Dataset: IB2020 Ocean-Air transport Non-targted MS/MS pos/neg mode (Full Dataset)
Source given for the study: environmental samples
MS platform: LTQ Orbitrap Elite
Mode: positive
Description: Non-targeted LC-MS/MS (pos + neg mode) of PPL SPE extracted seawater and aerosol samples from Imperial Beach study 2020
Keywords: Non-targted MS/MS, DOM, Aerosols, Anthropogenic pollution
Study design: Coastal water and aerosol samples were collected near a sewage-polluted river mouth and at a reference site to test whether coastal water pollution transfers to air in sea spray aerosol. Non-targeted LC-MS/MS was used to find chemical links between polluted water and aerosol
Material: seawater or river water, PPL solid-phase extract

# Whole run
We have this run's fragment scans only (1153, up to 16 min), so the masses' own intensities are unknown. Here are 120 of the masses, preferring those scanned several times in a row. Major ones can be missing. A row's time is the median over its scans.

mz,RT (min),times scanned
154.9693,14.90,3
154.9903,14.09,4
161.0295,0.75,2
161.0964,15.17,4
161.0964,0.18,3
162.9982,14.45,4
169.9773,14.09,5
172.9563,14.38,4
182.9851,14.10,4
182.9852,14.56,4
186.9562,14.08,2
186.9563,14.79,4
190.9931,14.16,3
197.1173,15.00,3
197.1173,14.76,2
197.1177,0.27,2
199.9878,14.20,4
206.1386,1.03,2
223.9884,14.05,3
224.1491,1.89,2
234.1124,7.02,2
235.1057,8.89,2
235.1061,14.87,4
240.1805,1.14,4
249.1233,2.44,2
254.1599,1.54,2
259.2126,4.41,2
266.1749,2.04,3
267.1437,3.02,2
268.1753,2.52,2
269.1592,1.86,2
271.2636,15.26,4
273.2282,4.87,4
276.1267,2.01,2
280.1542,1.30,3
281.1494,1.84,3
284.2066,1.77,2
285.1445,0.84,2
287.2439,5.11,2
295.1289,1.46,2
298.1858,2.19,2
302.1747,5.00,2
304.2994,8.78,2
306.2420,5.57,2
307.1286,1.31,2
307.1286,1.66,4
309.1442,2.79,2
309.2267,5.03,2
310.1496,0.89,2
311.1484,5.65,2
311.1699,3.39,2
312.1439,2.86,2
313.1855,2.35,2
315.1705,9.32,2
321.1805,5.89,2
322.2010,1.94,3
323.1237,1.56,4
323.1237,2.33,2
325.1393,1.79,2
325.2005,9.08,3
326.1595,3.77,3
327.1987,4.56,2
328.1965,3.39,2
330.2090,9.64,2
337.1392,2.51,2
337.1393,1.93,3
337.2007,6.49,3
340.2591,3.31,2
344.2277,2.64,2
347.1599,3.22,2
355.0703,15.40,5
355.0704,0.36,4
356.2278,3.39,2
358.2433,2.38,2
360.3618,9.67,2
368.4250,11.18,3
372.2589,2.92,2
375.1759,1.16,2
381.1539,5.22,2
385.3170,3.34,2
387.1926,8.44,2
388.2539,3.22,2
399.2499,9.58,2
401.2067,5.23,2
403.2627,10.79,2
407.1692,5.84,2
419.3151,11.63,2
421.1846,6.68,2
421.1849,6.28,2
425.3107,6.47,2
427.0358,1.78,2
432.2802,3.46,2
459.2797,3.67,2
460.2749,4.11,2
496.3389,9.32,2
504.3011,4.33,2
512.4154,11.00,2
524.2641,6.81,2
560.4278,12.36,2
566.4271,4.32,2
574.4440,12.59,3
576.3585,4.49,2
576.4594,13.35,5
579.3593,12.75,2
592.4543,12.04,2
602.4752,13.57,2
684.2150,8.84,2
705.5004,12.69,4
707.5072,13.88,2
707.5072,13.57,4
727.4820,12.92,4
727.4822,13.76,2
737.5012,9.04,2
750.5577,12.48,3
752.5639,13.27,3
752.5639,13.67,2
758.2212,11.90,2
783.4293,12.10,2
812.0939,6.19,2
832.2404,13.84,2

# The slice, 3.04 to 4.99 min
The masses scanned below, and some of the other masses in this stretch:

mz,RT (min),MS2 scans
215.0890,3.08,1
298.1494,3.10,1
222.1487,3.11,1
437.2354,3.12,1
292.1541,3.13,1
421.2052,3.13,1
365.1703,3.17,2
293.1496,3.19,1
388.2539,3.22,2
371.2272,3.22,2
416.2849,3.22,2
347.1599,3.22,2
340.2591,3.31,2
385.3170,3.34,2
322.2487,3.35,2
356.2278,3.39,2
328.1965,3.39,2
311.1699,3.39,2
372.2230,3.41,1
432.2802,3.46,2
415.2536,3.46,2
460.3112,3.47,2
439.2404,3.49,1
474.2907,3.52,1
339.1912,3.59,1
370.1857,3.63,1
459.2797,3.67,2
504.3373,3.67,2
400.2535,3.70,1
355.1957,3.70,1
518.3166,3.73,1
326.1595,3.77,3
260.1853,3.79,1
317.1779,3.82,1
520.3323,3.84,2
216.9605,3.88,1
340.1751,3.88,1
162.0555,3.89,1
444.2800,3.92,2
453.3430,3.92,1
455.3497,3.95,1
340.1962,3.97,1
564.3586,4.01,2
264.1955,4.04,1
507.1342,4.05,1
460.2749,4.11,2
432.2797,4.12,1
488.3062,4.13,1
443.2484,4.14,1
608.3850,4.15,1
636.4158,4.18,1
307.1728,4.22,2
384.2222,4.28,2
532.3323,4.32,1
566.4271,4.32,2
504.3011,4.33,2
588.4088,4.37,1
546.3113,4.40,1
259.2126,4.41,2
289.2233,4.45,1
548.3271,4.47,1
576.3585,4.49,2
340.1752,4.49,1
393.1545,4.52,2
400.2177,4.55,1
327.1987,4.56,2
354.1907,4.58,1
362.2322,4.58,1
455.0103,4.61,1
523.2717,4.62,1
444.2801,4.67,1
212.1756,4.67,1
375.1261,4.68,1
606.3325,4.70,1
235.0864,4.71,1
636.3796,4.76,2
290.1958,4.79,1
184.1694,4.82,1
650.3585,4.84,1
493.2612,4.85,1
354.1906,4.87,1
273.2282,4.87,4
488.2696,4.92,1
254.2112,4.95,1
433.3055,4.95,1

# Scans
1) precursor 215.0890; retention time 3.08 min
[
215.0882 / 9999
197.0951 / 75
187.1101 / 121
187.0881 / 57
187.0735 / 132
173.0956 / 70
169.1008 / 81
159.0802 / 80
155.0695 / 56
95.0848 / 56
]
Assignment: Likely calcium adduct ion: CaC8H19N2S+.

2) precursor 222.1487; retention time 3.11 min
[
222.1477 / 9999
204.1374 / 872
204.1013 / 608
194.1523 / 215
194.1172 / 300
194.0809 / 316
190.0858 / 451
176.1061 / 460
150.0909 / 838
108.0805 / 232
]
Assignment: Composition C13H20NO2+; not identified further. This scan alone may not settle the call.
Peaks:
- 222.1477 C13H20NO2+ (precursor)
- 204.1374 C13H18NO+ (loss of H2O)
- 194.1523 C12H20NO+ (loss of CO)
- 194.1172 C11H16NO2+ (loss of C2H4)
- 176.1061 C11H14NO+ (loss of C2H6O)
- 150.0909 C9H12NO+ (loss of C4H8O)
- 108.0805 C7H10N+

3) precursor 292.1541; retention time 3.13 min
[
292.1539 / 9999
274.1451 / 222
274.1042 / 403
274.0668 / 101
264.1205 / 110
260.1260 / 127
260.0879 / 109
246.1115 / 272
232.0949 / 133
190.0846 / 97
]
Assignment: Tentative composition C16H22NO4+. The call may need more than this one scan.

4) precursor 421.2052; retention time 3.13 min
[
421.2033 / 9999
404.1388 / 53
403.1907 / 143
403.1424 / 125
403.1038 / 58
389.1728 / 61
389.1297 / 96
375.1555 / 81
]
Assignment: Tentative composition C17H34NaO10+. Another ion of the same compound would help confirm this.

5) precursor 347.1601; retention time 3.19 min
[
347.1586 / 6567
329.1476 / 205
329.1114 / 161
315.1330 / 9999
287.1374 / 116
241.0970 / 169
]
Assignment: [M+H]+ of C18H22N2O5; a weak lead is COc1cc(-c2nc3c(n2O)C(=O)CC(C)(C)C3)cc(OC)c1OC or something close to it.
Peaks:
- 347.1586 C18H23N2O5+ (precursor)
- 315.1330 C17H19N2O4+ (loss of CH4O)

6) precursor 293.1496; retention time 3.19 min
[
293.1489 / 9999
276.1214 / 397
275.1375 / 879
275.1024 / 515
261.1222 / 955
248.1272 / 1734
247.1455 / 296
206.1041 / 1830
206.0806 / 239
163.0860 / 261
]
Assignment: Ion C15H21N2O4+, likely [M+H]+ of C15H20N2O4; structure open.
Possible structures for C15H20N2O4 [M+H]+ (probability):
- Bripiodionen, CC(C)C1OC(=C2C(=O)C(CC(N)=O)N=C2O)C=CC1C: 0.12
- Epiderstatin, CC1CC(C)C(O)=NC1=CC(=O)CC1CC(=O)N=C(O)C1: 0.09
- something else: 0.79
Peaks:
- 293.1489 C15H21N2O4+ (precursor)
- 276.1214 C15H18NO4+ (loss of NH3)
- 275.1375 C15H19N2O3+ (loss of H2O)
- 261.1222 C14H17N2O3+ (loss of CH4O)
- 248.1272 C14H18NO3+ (loss of CH3NO)
- 206.1041 C11H14N2O2+•
- 206.0806 C11H12NO3+ (loss of C4H9NO)
- 163.0860 C9H11N2O+

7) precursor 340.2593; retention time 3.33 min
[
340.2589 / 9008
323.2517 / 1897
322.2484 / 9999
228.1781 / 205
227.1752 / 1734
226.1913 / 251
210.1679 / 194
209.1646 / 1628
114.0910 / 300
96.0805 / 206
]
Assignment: Composition C18H34N3O3+; not identified further.
Peaks:
- 340.2589 C18H34N3O3+ (precursor)
- 322.2484 C18H32N3O2+ (loss of H2O)
- 227.1752 C12H23N2O2+
- 209.1646 C12H21N2O+

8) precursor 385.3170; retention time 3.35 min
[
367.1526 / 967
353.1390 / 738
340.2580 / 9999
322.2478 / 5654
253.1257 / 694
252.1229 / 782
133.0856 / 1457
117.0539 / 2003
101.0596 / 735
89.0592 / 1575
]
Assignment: Precursor loses C2H7N to 340.2580. Fragments with one fitting formula: 133.0856 C6H13O3+, 117.0539 C5H9O3+, 101.0596 C5H9O2+, 89.0592 C4H9O2+.

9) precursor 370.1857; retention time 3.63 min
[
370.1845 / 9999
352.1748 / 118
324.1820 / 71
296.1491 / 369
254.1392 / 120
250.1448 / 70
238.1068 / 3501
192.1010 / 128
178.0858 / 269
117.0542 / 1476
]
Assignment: Tentative composition C18H28NO7+.
Peaks:
- 370.1845 C18H28NO7+ (precursor)
- 238.1068 C12H16NO4+
- 178.0858 C10H12NO2+
- 117.0542 C5H9O3+

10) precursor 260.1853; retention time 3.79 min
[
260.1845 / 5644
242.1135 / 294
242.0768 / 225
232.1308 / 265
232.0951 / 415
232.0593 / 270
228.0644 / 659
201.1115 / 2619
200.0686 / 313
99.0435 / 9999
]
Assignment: Composition C13H26NO4+; not identified further. This scan alone may not settle the call.
Peaks:
- 260.1845 C13H26NO4+ (precursor)
- 201.1115 C10H17O4+ (loss of C3H9N)
- 99.0435 C5H7O2+

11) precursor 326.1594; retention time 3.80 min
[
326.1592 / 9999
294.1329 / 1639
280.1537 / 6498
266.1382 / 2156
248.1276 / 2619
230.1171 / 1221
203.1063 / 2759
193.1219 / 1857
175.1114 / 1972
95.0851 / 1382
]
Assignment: Level 3: related to the [M+H]+ ion of 3-Pyrrolidineacetic acid, 2-carboxy-4-[(1Z,3E,5R)-5-carboxy-1-methyl-1,3-hexadien-1-yl]-, (2S,3S,4S)-, CC(=CC=CC(C)C(=O)O)C1CNC(C(=O)O)C1CC(=O)O, with +CH2 (+14.0157 Da). Likely C16H23NO6, observed as [M+H]+. The scaffold is a hypothesis.
Peaks:
- 326.1592 C16H24NO6+ (precursor)
- 294.1329 C15H20NO5+ (loss of CH4O)
- 280.1537 C15H22NO4+ (loss of CH2O2)
- 266.1382 C14H20NO4+ (loss of C2H4O2)
- 248.1276 C14H18NO3+ (loss of C2H6O3)
- 230.1171 C14H16NO2+
- 203.1063 C13H15O2+
- 193.1219 C12H17O2+
- 175.1114 C12H15O+
- 95.0851 C7H11+

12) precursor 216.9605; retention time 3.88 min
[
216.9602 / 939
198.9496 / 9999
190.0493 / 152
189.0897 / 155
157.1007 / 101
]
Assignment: Ion C6H6BrN2O2+, likely [M+H]+ of C6H5BrN2O2; structure open.
Possible structures for C6H5BrN2O2 [M+H]+ (probability):
- 2-amino-5-bromopyridine-3-carboxylic acid, Nc1ncc(Br)cc1C(=O)O: 0.06
- 2-amino-4-bromopyridine-3-carboxylic acid, Nc1nccc(Br)c1C(=O)O: 0.05
- something else: 0.89
Peaks:
- 216.9602 C6H6BrN2O2+ (precursor)
- 198.9496 C6H4BrN2O+ (loss of H2O)

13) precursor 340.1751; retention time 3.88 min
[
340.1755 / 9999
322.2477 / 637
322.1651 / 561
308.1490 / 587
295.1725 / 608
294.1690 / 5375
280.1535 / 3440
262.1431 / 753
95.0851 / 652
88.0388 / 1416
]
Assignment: Ion C17H26NO6+, likely [M+H]+ of C17H25NO6; structure open.
Peaks:
- 340.1755 C17H26NO6+ (precursor)
- 308.1490 C16H22NO5+ (loss of CH4O)
- 294.1690 C16H24NO4+ (loss of CH2O2)
- 280.1535 C15H22NO4+ (loss of C2H4O2)
- 262.1431 C15H20NO3+ (loss of C2H6O3)
- 95.0851 C7H11+
- 88.0388 C3H6NO2+

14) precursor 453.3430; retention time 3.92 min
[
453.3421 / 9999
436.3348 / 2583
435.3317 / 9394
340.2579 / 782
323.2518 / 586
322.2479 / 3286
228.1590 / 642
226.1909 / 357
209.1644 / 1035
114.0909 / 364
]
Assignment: Composition C24H45N4O4+; not identified further.
Peaks:
- 453.3421 C24H45N4O4+ (precursor)
- 435.3317 C24H43N4O3+ (loss of H2O)
- 340.2579 C18H34N3O3+
- 322.2479 C18H32N3O2+
- 228.1590 C12H22NO3+
- 209.1644 C12H21N2O+

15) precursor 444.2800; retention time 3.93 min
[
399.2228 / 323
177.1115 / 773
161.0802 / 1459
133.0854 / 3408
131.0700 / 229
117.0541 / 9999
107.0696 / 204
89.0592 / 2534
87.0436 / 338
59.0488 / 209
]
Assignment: Ion C19H42NO10+, likely [M+NH4]+ of C19H38O10; structure open.
Peaks:
- 177.1115 C8H17O4+
- 161.0802 C7H13O4+
- 133.0854 C6H13O3+
- 117.0541 C5H9O3+
- 89.0592 C4H9O2+

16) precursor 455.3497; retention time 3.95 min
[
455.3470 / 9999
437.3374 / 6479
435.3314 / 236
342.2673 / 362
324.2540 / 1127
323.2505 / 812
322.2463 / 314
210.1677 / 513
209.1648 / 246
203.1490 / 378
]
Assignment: Tentative composition C24H45N4O4+. The selected precursor is its M+2 isotope peak.

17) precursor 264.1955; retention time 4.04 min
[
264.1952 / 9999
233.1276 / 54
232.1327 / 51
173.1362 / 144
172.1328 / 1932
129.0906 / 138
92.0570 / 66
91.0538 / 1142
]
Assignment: Ion C16H26NO2+, likely [M]+ of C16H26NO2; structure open.
Possible structures (probability):
- COC(=O)CCCCC[N+](C)(C)Cc1ccccc1 as [M]+ (in silico): 0.21
- methyl 6-[benzyl(ethyl)amino]hexanoate, CCN(CCCCCC(=O)OC)Cc1ccccc1 as [M+H]+: 0.09
- something else: 0.70
Peaks:
- 264.1952 C16H26NO2+ (precursor)
- 172.1328 C9H18NO2+ (loss of C7H8)
- 129.0906 C7H13O2+
- 91.0538 C7H7+

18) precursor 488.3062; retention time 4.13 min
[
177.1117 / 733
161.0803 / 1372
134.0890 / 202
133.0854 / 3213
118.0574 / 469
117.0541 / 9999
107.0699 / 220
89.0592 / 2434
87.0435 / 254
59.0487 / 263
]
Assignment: Ion C21H46NO11+, likely [M+NH4]+ of C21H42O11; structure open.
Possible structures for C21H42O11 [M+NH4]+ (probability):
- CCOCCOCCOCCOCCOCCOCCOCCOCCOCC(=O)OC: 0.40
- CCOC(=O)CCOCCOCCOCCOCCOCCOCCOCCOCCO: 0.25
- something else: 0.35
Peaks:
- 177.1117 C8H17O4+
- 161.0803 C7H13O4+
- 133.0854 C6H13O3+
- 117.0541 C5H9O3+
- 89.0592 C4H9O2+

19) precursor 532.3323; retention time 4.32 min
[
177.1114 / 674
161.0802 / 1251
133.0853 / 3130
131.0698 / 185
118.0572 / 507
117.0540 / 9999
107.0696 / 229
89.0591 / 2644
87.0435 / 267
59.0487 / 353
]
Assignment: Ion C23H50NO12+, likely [M+NH4]+ of C23H46O12; structure open. Class: Carboxylic acids and derivatives.
Peaks:
- 177.1114 C8H17O4+
- 161.0802 C7H13O4+
- 133.0853 C6H13O3+
- 117.0540 C5H9O3+
- 89.0591 C4H9O2+

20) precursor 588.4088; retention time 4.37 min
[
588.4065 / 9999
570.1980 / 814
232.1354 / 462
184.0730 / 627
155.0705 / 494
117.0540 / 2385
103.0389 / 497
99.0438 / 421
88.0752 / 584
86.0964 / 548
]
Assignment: [M+Na]+ of C30H55N5O5; best candidate, uncertain: O=C1CCCCCNC(=O)CCCCCNC(=O)CCCCCNC(=O)CCCCCNC(=O)CCCCCN1. Another ion of the same compound would help confirm this.
Peaks:
- 588.4065 C30H55N5NaO5+ (precursor)
- 155.0705 C8H11O3+
- 117.0540 C5H9O3+
- 103.0389 C4H7O3+
- 99.0438 C5H7O2+
- 88.0752 C4H10NO+
- 86.0964 C5H12N+

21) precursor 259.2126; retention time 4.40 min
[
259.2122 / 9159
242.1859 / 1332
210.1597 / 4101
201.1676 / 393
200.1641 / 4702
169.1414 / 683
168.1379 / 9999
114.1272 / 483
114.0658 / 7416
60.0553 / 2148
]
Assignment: Ion C12H27N4O2+, likely [M+H]+ of C12H26N4O2; structure open.
Peaks:
- 259.2122 C12H27N4O2+ (precursor)
- 242.1859 C12H24N3O2+ (loss of NH3)
- 210.1597 C11H20N3O+
- 200.1641 C11H22NO2+ (loss of CH5N3)
- 168.1379 C10H18NO+ (loss of C2H9N3O)
- 114.1272 C7H16N+
- 114.0658 C4H8N3O+

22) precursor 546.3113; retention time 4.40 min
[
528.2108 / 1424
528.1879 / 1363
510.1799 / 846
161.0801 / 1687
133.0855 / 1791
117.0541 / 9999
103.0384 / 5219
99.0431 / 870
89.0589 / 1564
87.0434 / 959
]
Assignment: Ion C23H48NO13+, likely [M+NH4]+ of C23H44O13; structure open.
Possible structures for C23H44O13 [M+NH4]+ (probability):
- COC(=O)CCOCCOCCOCCOCCOCCOCCOCCOCCOCC(=O)OC: 0.33
- COC(=O)CCOCCOCCOCCOCCOCCOCCOCCOCCOCCC(=O)O: 0.09
- COC(=O)COCCOCCOCCOCCOCCOCCOCCOCCOCCOC(C)=O: 0.05
- O=CCOCCOCCOCCOCCOCCOCCOCCOCCOCCOCCC(=O)O: 0.03
- something else: 0.50
Peaks:
- 161.0801 C7H13O4+
- 133.0855 C6H13O3+
- 117.0541 C5H9O3+
- 103.0384 C4H7O3+
- 99.0431 C5H7O2+
- 89.0589 C4H9O2+
- 87.0434 C4H7O2+

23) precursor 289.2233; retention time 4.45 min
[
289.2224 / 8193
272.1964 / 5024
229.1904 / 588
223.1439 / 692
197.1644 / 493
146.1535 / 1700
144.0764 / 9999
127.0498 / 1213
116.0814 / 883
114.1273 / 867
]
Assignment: Best formula C13H28N4O3 as [M+H]+; not identified further.
Peaks:
- 289.2224 C13H29N4O3+ (precursor)
- 272.1964 C13H26N3O3+ (loss of NH3)
- 229.1904 C12H25N2O2+ (loss of CH4N2O)
- 197.1644 C11H21N2O+ (loss of C2H8N2O2)
- 146.1535 C8H20NO+
- 144.0764 C5H10N3O2+
- 127.0498 C5H7N2O2+
- 116.0814 C4H10N3O+
- 114.1273 C7H16N+

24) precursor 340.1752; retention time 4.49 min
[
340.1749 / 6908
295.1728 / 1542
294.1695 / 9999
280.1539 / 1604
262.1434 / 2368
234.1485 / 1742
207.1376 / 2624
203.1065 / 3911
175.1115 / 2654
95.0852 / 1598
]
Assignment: Ion C17H26NO6+, likely [M+H]+ of C17H25NO6; structure open.
Peaks:
- 340.1749 C17H26NO6+ (precursor)
- 294.1695 C16H24NO4+ (loss of CH2O2)
- 280.1539 C15H22NO4+ (loss of C2H4O2)
- 262.1434 C15H20NO3+ (loss of C2H6O3)
- 234.1485 C14H20NO2+
- 207.1376 C13H19O2+
- 203.1065 C13H15O2+
- 175.1115 C12H15O+
- 95.0852 C7H11+

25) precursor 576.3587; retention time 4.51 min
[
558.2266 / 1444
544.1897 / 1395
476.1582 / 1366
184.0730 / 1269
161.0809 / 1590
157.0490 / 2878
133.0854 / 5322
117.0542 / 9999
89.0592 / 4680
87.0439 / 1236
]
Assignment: Ion C25H54NO13+, likely [M+NH4]+ of C25H50O13; structure open. This scan alone may not settle the call.
Possible structures for C25H50O13 [M+NH4]+ (probability):
- COC(=O)CCCOCCOCCOCCOCCOCCOCCOCCOCCOCCOCCO (in silico): 0.06
- CCOC(=O)CCOCCOCCOCCOCCOCCOCCOCCOCCOCCOCCO: 0.05
- COCCOCCOCCOCCOCCOCCOCCOCCOCCOCCOCCC(=O)OC: 0.03
- something else: 0.86
Peaks:
- 161.0809 C7H13O4+
- 157.0490 C7H9O4+
- 133.0854 C6H13O3+
- 117.0542 C5H9O3+
- 89.0592 C4H9O2+
- 87.0439 C4H7O2+

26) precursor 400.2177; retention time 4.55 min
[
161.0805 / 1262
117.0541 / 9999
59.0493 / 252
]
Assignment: Ion C16H34NO10+, likely [M+NH4]+ of C16H30O10; structure open.
Possible structures for C16H30O10 [M+NH4]+ (probability):
- COC(=O)COCCOCCOCCOCCOCCOCC(=O)OC: 0.47
- O=C(O)CCOCCOCCOCCOCCOCCOCCC(=O)O: 0.04
- something else: 0.49
Peaks:
- 161.0805 C7H13O4+
- 117.0541 C5H9O3+

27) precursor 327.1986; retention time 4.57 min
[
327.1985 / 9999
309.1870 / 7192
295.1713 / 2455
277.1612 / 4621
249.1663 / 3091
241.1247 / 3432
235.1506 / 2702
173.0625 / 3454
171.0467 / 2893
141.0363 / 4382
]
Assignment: Composition C18H31O3S+; not identified further.
Peaks:
- 327.1985 C18H31O3S+ (precursor)
- 309.1870 C18H29O2S+ (loss of H2O)
- 295.1713 C17H27O2S+ (loss of CH4O)
- 277.1612 C17H25OS+
- 249.1663 C16H25S+ (loss of C2H6O3)
- 241.1247 C13H21O2S+ (loss of C5H10O)
- 235.1506 C15H23S+ (loss of C3H8O3)
- 173.0625 C8H13O2S+
- 171.0467 C8H11O2S+
- 141.0363 C7H9OS+

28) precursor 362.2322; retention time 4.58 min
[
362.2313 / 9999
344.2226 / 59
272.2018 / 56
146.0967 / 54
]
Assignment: Tentative composition C21H32NO4+. This scan alone may not settle the call.

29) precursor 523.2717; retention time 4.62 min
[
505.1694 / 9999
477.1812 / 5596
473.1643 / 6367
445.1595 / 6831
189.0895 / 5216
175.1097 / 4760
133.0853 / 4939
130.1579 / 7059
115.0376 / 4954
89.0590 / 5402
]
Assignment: Composition C22H44NaO12+; not identified further. Another ion of the same compound would help confirm this.

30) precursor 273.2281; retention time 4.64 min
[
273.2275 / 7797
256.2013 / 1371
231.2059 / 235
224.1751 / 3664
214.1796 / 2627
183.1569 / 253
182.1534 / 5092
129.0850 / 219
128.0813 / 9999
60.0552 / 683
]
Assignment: Ion C13H29N4O2+, likely [M+H]+ of C13H28N4O2; structure open.
Possible structures for C13H28N4O2 [M+H]+ (probability):
- 3-carbamimidamido-N-(2-methoxyheptyl)-2-methylpropanamide, CCCCCC(CNC(=O)C(C)CNC(=N)N)OC: 0.21
- CCCCCC(CNC(=O)C(C)CNC=NN)OC: 0.17
- something else: 0.62
Peaks:
- 273.2275 C13H29N4O2+ (precursor)
- 256.2013 C13H26N3O2+ (loss of NH3)
- 224.1751 C12H22N3O+
- 214.1796 C12H24NO2+ (loss of CH5N3)
- 182.1534 C11H20NO+ (loss of C2H9N3O)
- 128.0813 C5H10N3O+

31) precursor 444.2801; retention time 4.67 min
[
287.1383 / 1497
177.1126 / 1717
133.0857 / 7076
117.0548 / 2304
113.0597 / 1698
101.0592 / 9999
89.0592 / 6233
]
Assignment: Ion C19H42NO10+, likely [M+NH4]+ of C19H38O10; structure open.
Possible structures for C19H38O10 [M+NH4]+ (probability):
- COC(=O)CCCOCCOCCOCCOCCOCCOCCOCCO (in silico): 0.07
- CCOC(=O)CCOCCOCCOCCOCCOCCOCCOCCO: 0.06
- something else: 0.87
Peaks:
- 133.0857 C6H13O3+
- 117.0548 C5H9O3+
- 113.0597 C6H9O2+
- 101.0592 C5H9O2+
- 89.0592 C4H9O2+

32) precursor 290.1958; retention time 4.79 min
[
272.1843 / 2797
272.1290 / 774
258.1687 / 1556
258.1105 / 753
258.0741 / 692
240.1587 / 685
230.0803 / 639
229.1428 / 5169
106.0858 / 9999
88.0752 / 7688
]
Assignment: Ion C14H28NO5+, likely [M+H]+ of C14H27NO5; structure open.
Possible structures for C14H27NO5 [M+H]+ (probability):
- O=C(O)CCCCCCCCC(=O)OCCNCCO (in silico): 0.11
- 10-[bis(2-hydroxyethyl)amino]-10-oxodecanoic acid, O=C(O)CCCCCCCCC(=O)N(CCO)CCO (in silico): 0.04
- something else: 0.85
Peaks:
- 272.1843 C14H26NO4+ (loss of H2O)
- 258.1687 C13H24NO4+ (loss of CH4O)
- 240.1587 C13H22NO3+
- 229.1428 C12H21O4+ (loss of C2H7NO)
- 106.0858 C4H12NO2+
- 88.0752 C4H10NO+

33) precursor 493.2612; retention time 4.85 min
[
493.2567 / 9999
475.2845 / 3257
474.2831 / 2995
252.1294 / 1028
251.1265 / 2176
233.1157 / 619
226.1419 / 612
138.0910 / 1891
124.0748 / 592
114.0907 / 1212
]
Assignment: Fragments with one fitting formula: 138.0910 C8H12NO+, 124.0748 C7H10NO+, 114.0907 C6H12NO+.

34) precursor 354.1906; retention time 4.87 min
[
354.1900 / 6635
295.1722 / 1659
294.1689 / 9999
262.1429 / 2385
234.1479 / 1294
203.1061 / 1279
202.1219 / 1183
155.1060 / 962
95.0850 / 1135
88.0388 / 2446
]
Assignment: Ion C18H28NO6+, likely [M+H]+ of C18H27NO6; structure open.
Possible structures for C18H27NO6 [M+H]+ (probability):
- COC(=O)CC1C(C(C)=CC=CC(C)C(=O)OC)CNC1C(=O)OC (in silico): 0.14
- something else: 0.86
Peaks:
- 354.1900 C18H28NO6+ (precursor)
- 294.1689 C16H24NO4+ (loss of C2H4O2)
- 262.1429 C15H20NO3+ (loss of C3H8O3)
- 234.1479 C14H20NO2+
- 203.1061 C13H15O2+
- 202.1219 C13H16NO+
- 155.1060 C9H15O2+
- 95.0850 C7H11+
- 88.0388 C3H6NO2+

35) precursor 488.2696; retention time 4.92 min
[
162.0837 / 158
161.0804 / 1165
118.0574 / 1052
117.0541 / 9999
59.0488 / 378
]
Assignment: Ion C20H42NO12+, likely [M+NH4]+ of C20H38O12; structure open.
Possible structures for C20H38O12 [M+NH4]+ (probability):
- COC(=O)COCCOCCOCCOCCOCCOCCOCCOCC(=O)OC: 0.46
- O=C(O)CCOCCOCCOCCOCCOCCOCCOCCOCCC(=O)O: 0.08
- something else: 0.46
Peaks:
- 161.0804 C7H13O4+
- 117.0541 C5H9O3+

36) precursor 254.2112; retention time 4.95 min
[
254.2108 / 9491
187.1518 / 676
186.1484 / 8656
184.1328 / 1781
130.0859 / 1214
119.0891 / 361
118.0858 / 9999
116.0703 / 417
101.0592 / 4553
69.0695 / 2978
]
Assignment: Composition C15H28NO2+; not identified further.
Peaks:
- 254.2108 C15H28NO2+ (precursor)
- 186.1484 C10H20NO2+ (loss of C5H8)
- 184.1328 C10H18NO2+ (loss of C5H10)
- 130.0859 C6H12NO2+
- 118.0858 C5H12NO2+
- 116.0703 C5H10NO2+
- 101.0592 C5H9O2+
- 69.0695 C5H9+

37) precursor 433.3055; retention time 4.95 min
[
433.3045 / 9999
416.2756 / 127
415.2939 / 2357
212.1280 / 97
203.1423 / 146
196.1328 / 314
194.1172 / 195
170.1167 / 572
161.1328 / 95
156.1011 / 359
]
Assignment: Composition C25H41N2O4+; not identified further.
Peaks:
- 433.3045 C25H41N2O4+ (precursor)
- 415.2939 C25H39N2O3+ (loss of H2O)
- 212.1280 C11H18NO3+
- 203.1423 C14H19O+
- 196.1328 C11H18NO2+
- 194.1172 C11H16NO2+
- 170.1167 C9H16NO2+
- 161.1328 C12H17+
- 156.1011 C8H14NO2+

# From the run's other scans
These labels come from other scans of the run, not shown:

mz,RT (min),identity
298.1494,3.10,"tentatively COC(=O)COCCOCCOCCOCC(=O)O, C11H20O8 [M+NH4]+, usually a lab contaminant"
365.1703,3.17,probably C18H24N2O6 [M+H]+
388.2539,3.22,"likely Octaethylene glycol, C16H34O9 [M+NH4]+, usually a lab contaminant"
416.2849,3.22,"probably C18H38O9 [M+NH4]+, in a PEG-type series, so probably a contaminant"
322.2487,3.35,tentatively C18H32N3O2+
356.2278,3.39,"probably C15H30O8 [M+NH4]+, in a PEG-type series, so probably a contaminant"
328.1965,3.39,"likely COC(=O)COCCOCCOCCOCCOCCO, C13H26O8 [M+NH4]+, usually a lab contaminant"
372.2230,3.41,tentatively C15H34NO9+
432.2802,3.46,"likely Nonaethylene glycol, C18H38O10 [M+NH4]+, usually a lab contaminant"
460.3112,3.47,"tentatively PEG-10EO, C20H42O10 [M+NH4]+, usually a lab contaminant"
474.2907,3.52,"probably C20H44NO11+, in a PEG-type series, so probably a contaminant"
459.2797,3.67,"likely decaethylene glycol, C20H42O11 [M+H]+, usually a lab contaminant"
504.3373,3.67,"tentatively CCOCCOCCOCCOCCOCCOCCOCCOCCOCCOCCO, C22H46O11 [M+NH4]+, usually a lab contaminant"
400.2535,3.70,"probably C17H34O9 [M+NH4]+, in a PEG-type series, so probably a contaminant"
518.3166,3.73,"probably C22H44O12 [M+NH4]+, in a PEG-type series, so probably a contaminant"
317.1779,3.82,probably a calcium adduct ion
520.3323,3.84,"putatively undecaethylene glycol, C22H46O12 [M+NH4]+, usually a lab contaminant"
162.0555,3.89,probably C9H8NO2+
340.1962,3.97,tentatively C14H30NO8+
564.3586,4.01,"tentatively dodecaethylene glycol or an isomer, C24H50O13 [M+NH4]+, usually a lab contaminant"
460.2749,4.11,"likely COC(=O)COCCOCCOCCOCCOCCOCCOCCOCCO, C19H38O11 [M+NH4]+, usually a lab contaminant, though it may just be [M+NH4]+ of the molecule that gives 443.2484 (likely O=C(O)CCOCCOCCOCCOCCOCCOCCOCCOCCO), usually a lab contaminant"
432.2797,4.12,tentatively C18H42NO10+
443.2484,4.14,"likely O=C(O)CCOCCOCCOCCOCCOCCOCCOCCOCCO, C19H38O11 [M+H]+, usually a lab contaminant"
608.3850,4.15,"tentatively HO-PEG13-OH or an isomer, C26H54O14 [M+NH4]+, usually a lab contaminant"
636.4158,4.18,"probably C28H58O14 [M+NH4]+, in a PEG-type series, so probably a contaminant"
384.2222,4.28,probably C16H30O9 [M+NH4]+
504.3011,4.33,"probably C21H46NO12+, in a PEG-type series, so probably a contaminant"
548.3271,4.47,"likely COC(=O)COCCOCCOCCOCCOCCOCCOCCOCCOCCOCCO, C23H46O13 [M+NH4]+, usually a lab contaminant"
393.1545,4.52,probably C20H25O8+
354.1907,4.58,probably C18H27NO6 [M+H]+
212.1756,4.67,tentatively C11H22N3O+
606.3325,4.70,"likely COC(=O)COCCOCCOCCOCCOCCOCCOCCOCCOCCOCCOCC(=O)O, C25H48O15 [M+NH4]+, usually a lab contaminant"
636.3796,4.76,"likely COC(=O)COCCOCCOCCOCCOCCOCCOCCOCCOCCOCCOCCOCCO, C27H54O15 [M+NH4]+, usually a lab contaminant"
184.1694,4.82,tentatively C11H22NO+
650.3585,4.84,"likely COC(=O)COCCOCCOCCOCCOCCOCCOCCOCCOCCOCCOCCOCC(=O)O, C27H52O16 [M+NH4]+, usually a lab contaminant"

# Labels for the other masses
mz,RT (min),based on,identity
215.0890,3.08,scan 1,probably a calcium adduct ion
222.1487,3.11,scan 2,probably C13H20NO2+
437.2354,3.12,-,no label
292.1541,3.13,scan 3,tentatively C16H22NO4+
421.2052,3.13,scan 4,tentatively C17H34NaO10+
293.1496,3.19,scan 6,probably C15H20N2O4 [M+H]+
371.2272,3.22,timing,"probably [M+H]+ of the molecule that gives 388.2539 (likely Octaethylene glycol), usually a lab contaminant"
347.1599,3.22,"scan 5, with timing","tentatively COc1cc(-c2nc3c(n2O)C(=O)CC(C)(C)C3)cc(OC)c1OC or an isomer, C18H22N2O5 [M+H]+, though it may just be [M+H-H2O]+ of the molecule that gives 365.1703 (C18H24N2O6)"
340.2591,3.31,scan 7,C18H34N3O3+
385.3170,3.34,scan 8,no label
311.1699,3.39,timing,"probably [M+H]+ of the molecule that gives 328.1965 (likely COC(=O)COCCOCCOCCOCCOCCO), usually a lab contaminant"
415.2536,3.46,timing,"probably [M+H]+ of the molecule that gives 432.2802 (likely Nonaethylene glycol), usually a lab contaminant"
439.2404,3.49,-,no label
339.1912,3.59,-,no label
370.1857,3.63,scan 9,tentatively C18H28NO7+
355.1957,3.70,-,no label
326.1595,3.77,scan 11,probably C16H23NO6 [M+H]+
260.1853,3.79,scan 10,probably C13H26NO4+
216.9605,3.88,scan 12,probably C6H5BrN2O2 [M+H]+
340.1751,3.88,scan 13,probably C17H25NO6 [M+H]+
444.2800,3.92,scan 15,"probably C19H38O10 [M+NH4]+, in a PEG-type series, so probably a contaminant"
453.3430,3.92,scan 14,C24H45N4O4+
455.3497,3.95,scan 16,perhaps an isotope peak of C24H45N4O4+
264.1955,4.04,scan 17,probably C16H26NO2 [M]+
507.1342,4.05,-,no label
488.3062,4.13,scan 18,"probably C21H42O11 [M+NH4]+, in a PEG-type series, so probably a contaminant"
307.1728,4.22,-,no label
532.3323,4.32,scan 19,"probably C23H46O12 [M+NH4]+, in a PEG-type series, so probably a contaminant"
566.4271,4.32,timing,"probably [M+H]+ of the molecule that gives 588.4088 (C30H55N5O5), usually a lab contaminant"
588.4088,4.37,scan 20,"tentatively O=C1CCCCCNC(=O)CCCCCNC(=O)CCCCCNC(=O)CCCCCNC(=O)CCCCCN1, C30H55N5O5 [M+Na]+, usually a lab contaminant"
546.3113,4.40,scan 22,probably C23H44O13 [M+NH4]+
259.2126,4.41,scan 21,probably C12H26N4O2 [M+H]+
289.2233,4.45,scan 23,probably C13H28N4O3 [M+H]+
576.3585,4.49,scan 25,"probably C25H50O13 [M+NH4]+, in a PEG-type series, so probably a contaminant"
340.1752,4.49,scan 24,probably C17H25NO6 [M+H]+
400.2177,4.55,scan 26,probably C16H30O10 [M+NH4]+
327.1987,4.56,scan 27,C18H31O3S+
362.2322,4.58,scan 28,tentatively C21H32NO4+
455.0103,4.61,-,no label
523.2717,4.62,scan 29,probably C22H44NaO12+
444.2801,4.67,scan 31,"probably C19H38O10 [M+NH4]+, in a PEG-type series, so probably a contaminant"
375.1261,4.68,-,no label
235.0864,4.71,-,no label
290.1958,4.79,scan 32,probably C14H27NO5 [M+H]+
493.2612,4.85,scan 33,no label
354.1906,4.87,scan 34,probably C18H27NO6 [M+H]+
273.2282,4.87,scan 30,probably C13H28N4O2 [M+H]+
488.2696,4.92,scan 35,probably C20H38O12 [M+NH4]+
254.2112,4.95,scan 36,C15H28NO2+
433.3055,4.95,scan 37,C25H41N2O4+

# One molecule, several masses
- At 3.22 min, 2 masses probably come from one molecule, likely Octaethylene glycol (C16H34O9), usually a lab contaminant: 388.2539 [M+NH4]+ and 371.2272 [M+H]+.
- At 3.39 min, 2 masses probably come from one molecule, likely COC(=O)COCCOCCOCCOCCOCCO (C13H26O8), usually a lab contaminant: 328.1965 [M+NH4]+ and 311.1699 [M+H]+.
- At 3.46 min, 2 masses probably come from one molecule, likely Nonaethylene glycol (C18H38O10), usually a lab contaminant: 432.2802 [M+NH4]+ and 415.2536 [M+H]+.
- At 4.37 min, 2 masses probably come from one molecule, tentatively O=C1CCCCCNC(=O)CCCCCNC(=O)CCCCCNC(=O)CCCCCNC(=O)CCCCCN1 (C30H55N5O5), usually a lab contaminant: 588.4088 [M+Na]+ and 566.4271 [M+H]+.